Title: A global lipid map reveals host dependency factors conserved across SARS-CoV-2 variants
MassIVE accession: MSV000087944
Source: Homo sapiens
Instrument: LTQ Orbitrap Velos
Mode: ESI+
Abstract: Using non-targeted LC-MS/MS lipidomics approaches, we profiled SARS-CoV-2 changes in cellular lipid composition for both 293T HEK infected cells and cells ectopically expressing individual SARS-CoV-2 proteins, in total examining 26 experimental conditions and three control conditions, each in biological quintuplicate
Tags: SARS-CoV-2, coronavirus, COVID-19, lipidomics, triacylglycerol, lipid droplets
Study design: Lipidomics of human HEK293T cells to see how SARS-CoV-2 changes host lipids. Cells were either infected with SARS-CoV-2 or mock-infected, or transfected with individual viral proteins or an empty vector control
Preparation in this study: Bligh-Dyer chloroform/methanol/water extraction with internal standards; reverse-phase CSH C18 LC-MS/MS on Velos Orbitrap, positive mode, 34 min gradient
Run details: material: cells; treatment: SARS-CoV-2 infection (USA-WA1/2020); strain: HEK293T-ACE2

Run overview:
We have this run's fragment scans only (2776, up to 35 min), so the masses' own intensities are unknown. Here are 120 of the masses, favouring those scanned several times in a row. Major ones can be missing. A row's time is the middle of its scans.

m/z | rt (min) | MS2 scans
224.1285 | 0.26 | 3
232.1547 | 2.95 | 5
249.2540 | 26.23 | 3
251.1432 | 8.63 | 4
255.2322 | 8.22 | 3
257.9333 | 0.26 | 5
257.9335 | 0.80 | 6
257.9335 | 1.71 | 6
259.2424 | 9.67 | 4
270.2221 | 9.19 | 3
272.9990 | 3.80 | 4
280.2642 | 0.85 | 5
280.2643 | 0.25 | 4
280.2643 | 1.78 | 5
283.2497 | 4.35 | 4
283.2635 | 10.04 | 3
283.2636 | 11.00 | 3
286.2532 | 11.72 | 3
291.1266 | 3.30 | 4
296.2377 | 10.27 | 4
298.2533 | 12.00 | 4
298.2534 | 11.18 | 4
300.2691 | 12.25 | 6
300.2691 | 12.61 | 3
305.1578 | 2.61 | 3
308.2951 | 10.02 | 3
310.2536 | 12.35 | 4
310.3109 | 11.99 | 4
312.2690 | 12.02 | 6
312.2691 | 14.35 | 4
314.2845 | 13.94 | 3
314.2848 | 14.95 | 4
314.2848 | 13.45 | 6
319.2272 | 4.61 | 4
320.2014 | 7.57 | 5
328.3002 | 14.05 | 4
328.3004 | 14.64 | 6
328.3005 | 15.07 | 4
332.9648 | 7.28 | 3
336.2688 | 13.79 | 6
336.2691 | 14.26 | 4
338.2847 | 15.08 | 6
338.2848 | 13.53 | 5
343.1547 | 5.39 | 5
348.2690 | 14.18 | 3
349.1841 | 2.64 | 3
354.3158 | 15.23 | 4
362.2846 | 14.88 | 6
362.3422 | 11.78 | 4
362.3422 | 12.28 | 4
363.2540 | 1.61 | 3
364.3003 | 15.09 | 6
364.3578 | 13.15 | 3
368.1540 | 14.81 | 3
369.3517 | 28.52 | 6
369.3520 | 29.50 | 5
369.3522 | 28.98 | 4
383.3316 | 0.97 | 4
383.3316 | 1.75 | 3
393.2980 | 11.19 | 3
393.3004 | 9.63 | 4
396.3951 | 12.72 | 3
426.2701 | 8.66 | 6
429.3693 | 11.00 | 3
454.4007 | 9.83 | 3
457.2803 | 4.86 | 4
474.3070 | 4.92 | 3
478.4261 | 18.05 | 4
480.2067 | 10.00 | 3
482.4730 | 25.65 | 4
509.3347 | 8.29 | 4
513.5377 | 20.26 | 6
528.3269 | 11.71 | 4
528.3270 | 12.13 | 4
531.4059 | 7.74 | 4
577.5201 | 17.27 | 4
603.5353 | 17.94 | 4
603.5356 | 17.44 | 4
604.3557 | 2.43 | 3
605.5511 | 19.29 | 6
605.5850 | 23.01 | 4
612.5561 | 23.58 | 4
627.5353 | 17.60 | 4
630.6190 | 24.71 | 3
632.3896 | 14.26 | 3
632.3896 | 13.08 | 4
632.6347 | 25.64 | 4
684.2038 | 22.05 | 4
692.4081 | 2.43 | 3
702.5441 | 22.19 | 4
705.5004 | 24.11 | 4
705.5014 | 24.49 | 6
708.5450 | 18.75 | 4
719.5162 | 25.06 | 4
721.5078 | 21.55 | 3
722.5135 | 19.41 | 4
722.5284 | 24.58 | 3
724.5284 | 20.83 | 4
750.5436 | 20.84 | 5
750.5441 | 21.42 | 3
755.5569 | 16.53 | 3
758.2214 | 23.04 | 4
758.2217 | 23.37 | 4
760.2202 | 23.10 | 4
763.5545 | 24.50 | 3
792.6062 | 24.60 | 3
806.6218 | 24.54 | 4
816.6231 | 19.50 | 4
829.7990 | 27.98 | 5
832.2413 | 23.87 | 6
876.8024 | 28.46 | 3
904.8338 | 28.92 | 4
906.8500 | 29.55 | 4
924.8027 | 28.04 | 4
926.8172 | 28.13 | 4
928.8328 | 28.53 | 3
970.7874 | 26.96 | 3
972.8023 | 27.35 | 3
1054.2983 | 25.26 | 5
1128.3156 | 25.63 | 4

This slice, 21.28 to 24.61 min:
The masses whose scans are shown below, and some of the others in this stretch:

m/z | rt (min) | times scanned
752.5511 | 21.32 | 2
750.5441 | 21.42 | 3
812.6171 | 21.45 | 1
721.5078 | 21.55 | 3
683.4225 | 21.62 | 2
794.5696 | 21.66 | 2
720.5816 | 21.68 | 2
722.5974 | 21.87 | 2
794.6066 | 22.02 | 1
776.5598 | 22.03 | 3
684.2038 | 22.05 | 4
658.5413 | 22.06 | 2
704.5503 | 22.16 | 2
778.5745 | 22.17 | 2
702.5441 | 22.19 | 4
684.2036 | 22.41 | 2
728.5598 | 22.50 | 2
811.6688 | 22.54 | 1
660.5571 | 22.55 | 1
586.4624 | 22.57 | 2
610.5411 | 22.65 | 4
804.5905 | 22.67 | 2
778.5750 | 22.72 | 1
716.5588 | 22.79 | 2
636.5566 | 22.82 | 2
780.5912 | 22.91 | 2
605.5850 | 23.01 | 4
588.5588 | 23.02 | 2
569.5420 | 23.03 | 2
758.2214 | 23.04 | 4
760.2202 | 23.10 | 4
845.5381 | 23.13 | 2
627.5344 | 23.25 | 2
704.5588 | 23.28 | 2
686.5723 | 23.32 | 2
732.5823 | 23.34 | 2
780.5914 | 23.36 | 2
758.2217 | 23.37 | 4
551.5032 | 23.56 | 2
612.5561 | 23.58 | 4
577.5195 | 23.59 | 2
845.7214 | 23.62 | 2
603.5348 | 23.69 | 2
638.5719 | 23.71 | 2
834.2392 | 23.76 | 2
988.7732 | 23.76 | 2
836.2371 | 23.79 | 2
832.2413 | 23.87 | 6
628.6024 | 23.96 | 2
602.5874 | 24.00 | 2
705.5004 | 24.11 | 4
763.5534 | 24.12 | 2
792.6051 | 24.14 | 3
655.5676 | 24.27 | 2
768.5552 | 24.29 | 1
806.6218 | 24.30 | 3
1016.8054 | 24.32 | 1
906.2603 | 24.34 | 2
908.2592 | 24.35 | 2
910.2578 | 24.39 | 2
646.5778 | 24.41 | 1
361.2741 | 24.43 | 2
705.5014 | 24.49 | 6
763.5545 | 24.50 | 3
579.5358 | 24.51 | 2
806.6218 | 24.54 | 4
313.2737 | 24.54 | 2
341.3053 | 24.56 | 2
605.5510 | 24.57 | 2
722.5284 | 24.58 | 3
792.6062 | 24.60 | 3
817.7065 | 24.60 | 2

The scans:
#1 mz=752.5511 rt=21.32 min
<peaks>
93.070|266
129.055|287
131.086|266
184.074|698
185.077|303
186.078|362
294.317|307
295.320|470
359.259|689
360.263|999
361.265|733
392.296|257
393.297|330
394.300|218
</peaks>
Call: By mass alone: 131.086 C10H11+, 129.055 C6H9O3+, 93.070 C7H9+. No formula scored well. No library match.

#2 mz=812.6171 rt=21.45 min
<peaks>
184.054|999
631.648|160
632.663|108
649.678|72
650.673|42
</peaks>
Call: Best ion formula, uncertain: C46H87NO8P+. This scan alone may not settle the call.

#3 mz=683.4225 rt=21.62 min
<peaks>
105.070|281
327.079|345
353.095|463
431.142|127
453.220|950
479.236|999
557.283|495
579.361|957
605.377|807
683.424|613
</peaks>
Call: Neutral losses: C6H6 to 605.377. By mass alone: 105.070 C8H9+. Formula candidates: C34H59N4O10+ 0.37. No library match.

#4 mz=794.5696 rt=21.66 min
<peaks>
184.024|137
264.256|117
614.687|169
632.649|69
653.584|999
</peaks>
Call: Composition C45H81NO8P+; not identified further. This scan alone may not settle the call.

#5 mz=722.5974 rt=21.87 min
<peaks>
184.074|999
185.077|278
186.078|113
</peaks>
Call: Formula candidates: C45H82NNaO2P+ 0.30. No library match.

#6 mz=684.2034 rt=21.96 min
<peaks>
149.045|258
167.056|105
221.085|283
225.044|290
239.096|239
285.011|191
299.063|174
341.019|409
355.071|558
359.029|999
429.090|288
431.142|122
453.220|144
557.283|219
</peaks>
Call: Reads as siloxane background ion.

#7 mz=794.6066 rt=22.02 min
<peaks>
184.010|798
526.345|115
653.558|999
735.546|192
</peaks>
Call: Best ion formula, uncertain: C44H86NNaO7P+. This scan alone may not settle the call.

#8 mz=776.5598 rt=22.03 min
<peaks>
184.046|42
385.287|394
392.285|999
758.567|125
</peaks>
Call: Best ion formula, uncertain: C45H79NO7P+. This scan alone may not settle the call.
Assigned peaks: m/z 385.287 C22H42O3P+

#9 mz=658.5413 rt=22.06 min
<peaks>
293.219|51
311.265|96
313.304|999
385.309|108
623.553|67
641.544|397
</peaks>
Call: Best ion formula, uncertain: C41H72NO5+. Some main peaks are unassigned, so the spectrum may be mixed.

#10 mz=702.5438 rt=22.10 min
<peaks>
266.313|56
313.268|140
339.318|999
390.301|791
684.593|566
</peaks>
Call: Best ion formula, uncertain: C39H77NO7P+. This scan alone may not settle the call.

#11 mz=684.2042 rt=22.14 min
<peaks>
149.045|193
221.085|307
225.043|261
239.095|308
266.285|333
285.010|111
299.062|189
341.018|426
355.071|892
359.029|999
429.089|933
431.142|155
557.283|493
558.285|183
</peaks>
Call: Reads as siloxane background ion.

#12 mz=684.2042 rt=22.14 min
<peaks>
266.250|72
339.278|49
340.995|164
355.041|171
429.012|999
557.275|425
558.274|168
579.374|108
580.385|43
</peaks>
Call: Reads as siloxane background ion. This scan alone may not settle the call.

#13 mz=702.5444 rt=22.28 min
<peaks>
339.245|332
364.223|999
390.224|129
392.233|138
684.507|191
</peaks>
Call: Best ion formula, uncertain: C39H77NO7P+. This scan alone may not settle the call.

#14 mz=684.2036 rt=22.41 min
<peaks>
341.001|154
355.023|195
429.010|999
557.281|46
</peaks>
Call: Reads as siloxane background ion. This scan alone may not settle the call.

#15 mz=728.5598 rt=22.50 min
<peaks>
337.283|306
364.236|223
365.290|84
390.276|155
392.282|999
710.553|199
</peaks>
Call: Composition C41H79NO7P+; not identified further.

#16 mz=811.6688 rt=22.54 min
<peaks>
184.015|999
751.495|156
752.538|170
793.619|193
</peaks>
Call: Probably SM 42:3;O2, C47H91N2O6P, as [M+H]+. This scan alone may not settle the call.
Assigned peaks: m/z 184.015 C7H7NO3P+

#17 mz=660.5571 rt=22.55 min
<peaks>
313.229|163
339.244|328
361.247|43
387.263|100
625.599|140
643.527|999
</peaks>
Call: Composition C41H74NO5+; not identified further. This scan alone may not settle the call.

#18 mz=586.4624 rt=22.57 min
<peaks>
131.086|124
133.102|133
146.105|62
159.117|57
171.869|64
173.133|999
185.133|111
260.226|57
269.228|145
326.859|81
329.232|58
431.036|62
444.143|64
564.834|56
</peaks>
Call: Tentatively Lutein, CC(C=CC=C(C)C=CC1=C(C)CC(O)CC1(C)C)=CC=CC=C(C)C=CC=C(C)C=CC1C(C)=CC(O)CC1(C)C or a related isomer (C40H56O2, [M+NH4]+). Likely class: Prenol lipids.
Assigned peaks: m/z 269.228 C20H29+ | m/z 185.133 C14H17+ | m/z 173.133 C13H17+ | m/z 159.117 C12H15+ | m/z 133.102 C10H13+ | m/z 131.086 C10H11+
Possible structures for C40H56O2 [M+NH4]+ (probability): Lutein, CC(C=CC=C(C)C=CC1=C(C)CC(O)CC1(C)C)=CC=CC=C(C)C=CC=C(C)C=CC1C(C)=CC(O)CC1(C)C, p=0.33 | Lactucaxanthin, CC(C=CC=C(C)C=CC1C(C)=CC(O)CC1(C)C)=CC=CC=C(C)C=CC=C(C)C=CC1C(C)=CC(O)CC1(C)C, p=0.03 | other, p=0.64

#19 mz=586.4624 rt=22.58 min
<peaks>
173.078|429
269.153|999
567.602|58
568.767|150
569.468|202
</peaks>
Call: Composition C40H60NO2+; not identified further. This scan alone may not settle the call.

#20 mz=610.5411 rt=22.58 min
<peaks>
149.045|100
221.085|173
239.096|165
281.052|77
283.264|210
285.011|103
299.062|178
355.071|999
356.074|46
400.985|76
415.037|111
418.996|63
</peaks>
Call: Reads as siloxane background ion.

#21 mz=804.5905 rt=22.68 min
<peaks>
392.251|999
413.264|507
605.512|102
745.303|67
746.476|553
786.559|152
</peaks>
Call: Composition C47H83NO7P+; not identified further. This scan alone may not settle the call.

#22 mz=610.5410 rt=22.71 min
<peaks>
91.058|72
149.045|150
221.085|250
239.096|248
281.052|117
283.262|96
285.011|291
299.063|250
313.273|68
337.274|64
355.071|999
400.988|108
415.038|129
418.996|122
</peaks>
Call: No formula scored well. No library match.

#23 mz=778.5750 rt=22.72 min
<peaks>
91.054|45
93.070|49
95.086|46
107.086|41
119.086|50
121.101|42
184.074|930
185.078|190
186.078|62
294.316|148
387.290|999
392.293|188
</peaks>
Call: Composition C45H81NO7P+; not identified further. Likely class: Glycerophospholipids. This scan alone may not settle the call.
Assigned peaks: m/z 392.293 C20H43NO4P+ | m/z 387.290 C25H39O3+ | m/z 294.316 C20H40N+ | m/z 184.074 C5H15NO4P+ | m/z 121.101 C9H13+ | m/z 119.086 C9H11+ | m/z 107.086 C8H11+ | m/z 95.086 C7H11+ | m/z 93.070 C7H9+ | m/z 91.054 C7H7+

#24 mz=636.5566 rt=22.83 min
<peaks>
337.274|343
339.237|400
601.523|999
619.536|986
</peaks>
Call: Composition C39H74NO5+; not identified further.

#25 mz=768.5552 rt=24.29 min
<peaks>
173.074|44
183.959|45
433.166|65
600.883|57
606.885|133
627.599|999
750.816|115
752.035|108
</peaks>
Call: Best ion formula, uncertain: C43H79NO8P+.

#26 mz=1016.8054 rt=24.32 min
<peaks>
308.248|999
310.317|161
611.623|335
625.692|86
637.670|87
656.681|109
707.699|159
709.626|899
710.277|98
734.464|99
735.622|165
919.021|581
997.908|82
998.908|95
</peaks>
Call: Best ion formula, uncertain: C61H111NO8P+.
Assigned peaks: m/z 709.626 C44H86O4P+

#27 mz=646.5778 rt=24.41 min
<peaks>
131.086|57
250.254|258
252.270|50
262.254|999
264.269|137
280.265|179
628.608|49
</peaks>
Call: Composition C41H76NO4+; not identified further.
Assigned peaks: m/z 280.265 C18H34NO+ | m/z 264.269 C18H34N+ | m/z 262.254 C18H32N+ | m/z 252.270 C17H34N+ | m/z 250.254 C17H32N+ | m/z 131.086 C10H11+

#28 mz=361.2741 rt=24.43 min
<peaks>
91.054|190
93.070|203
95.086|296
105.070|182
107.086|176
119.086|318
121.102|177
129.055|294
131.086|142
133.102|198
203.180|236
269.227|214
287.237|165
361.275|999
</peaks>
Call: Composition C23H37O3+; not identified further.
Assigned peaks: m/z 361.275 C23H37O3+ (precursor) | m/z 287.237 C20H31O+ (loss of C3H6O2) | m/z 269.227 C20H29+ (loss of C3H8O3) | m/z 203.180 C15H23+ | m/z 133.102 C10H13+ | m/z 131.086 C10H11+ | m/z 129.055 C6H9O3+ | m/z 121.102 C9H13+ | m/z 119.086 C9H11+ | m/z 107.086 C8H11+ | m/z 105.070 C8H9+ | m/z 95.086 C7H11+ | m/z 93.070 C7H9+ | m/z 91.054 C7H7+

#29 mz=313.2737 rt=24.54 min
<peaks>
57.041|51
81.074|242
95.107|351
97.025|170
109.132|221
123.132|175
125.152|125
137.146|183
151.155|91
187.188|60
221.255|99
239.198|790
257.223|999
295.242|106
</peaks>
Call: Composition C19H37O3+; not identified further. This scan alone may not settle the call. Some main peaks are unassigned, so the spectrum may be mixed.

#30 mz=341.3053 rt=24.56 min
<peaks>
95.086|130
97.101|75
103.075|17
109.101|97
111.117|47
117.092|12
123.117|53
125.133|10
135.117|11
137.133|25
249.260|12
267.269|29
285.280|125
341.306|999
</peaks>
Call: Composition C21H41O3+; not identified further. Likely class: Glycerolipids.
Assigned peaks: m/z 341.306 C21H41O3+ (precursor) | m/z 285.280 C18H37O2+ (loss of C3H4O) | m/z 267.269 C18H35O+ (loss of C3H6O2) | m/z 137.133 C10H17+ | m/z 135.117 C10H15+ | m/z 125.133 C9H17+ | m/z 123.117 C9H15+ | m/z 117.092 C6H13O2+ | m/z 111.117 C8H15+ | m/z 109.101 C8H13+ | m/z 103.075 C5H11O2+ | m/z 97.101 C7H13+ | m/z 95.086 C7H11+

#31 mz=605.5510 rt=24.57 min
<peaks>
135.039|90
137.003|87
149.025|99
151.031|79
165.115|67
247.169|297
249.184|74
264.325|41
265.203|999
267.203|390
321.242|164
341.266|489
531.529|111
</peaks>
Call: Composition C39H73O4+; not identified further. This scan alone may not settle the call. Some main peaks are unassigned, so the spectrum may be mixed.

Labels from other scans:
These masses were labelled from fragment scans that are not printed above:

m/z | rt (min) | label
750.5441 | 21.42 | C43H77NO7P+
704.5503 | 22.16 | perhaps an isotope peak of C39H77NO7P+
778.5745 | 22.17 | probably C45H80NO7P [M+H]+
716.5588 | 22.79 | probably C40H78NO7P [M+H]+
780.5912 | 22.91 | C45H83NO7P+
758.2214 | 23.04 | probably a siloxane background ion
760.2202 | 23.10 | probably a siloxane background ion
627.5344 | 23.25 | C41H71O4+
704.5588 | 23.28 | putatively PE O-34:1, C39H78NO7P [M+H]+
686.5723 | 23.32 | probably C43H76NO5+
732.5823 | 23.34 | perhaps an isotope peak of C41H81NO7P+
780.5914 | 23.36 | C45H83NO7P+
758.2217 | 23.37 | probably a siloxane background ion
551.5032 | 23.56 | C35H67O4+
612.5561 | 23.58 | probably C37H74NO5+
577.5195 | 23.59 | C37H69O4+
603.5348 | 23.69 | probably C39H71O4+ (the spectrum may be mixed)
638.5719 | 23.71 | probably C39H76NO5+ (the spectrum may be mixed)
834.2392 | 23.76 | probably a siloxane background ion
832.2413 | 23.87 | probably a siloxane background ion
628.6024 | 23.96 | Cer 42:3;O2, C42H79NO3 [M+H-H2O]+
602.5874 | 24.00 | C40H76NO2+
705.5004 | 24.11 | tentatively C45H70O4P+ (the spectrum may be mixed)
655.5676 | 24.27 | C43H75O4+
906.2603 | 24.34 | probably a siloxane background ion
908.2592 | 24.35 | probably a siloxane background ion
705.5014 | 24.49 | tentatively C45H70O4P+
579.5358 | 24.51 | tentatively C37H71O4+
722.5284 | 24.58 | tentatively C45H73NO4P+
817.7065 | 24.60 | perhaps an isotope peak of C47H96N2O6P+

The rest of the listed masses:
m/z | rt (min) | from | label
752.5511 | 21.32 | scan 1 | unknown
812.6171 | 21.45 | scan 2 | tentatively C46H87NO8P+
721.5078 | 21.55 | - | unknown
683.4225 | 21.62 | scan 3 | unknown
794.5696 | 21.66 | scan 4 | probably C45H81NO8P+
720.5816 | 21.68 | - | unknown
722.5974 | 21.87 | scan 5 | unknown
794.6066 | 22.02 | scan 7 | tentatively C44H86NNaO7P+
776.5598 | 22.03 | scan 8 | tentatively C45H79NO7P+
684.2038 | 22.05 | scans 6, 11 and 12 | probably a siloxane background ion
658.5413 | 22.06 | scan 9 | tentatively C41H72NO5+ (the spectrum may be mixed)
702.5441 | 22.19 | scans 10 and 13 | tentatively C39H77NO7P+
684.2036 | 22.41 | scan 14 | probably a siloxane background ion
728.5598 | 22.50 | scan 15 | probably C41H79NO7P+
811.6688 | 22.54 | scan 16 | likely SM 42:3;O2, C47H91N2O6P [M+H]+
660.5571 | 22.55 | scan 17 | probably C41H74NO5+
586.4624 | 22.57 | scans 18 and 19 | tentatively Lutein or an isomer, C40H56O2 [M+NH4]+
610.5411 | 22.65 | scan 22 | unknown
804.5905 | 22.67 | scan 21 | probably C47H83NO7P+
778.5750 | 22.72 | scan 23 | probably C45H81NO7P+
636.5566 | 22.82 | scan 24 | probably C39H74NO5+
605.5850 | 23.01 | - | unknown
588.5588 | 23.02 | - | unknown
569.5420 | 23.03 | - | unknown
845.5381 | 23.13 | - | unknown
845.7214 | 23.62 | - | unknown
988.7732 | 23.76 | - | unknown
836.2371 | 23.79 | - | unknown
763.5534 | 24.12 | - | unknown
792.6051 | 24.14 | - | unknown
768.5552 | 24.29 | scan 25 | tentatively C43H79NO8P+
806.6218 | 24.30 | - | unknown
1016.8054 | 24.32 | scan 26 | tentatively C61H111NO8P+
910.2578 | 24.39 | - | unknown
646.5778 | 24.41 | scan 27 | C41H76NO4+
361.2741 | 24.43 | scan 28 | C23H37O3+
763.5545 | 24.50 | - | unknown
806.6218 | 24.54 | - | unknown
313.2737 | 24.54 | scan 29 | probably C19H37O3+ (the spectrum may be mixed)
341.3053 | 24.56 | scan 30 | C21H41O3+
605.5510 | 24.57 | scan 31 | probably C39H73O4+ (the spectrum may be mixed)
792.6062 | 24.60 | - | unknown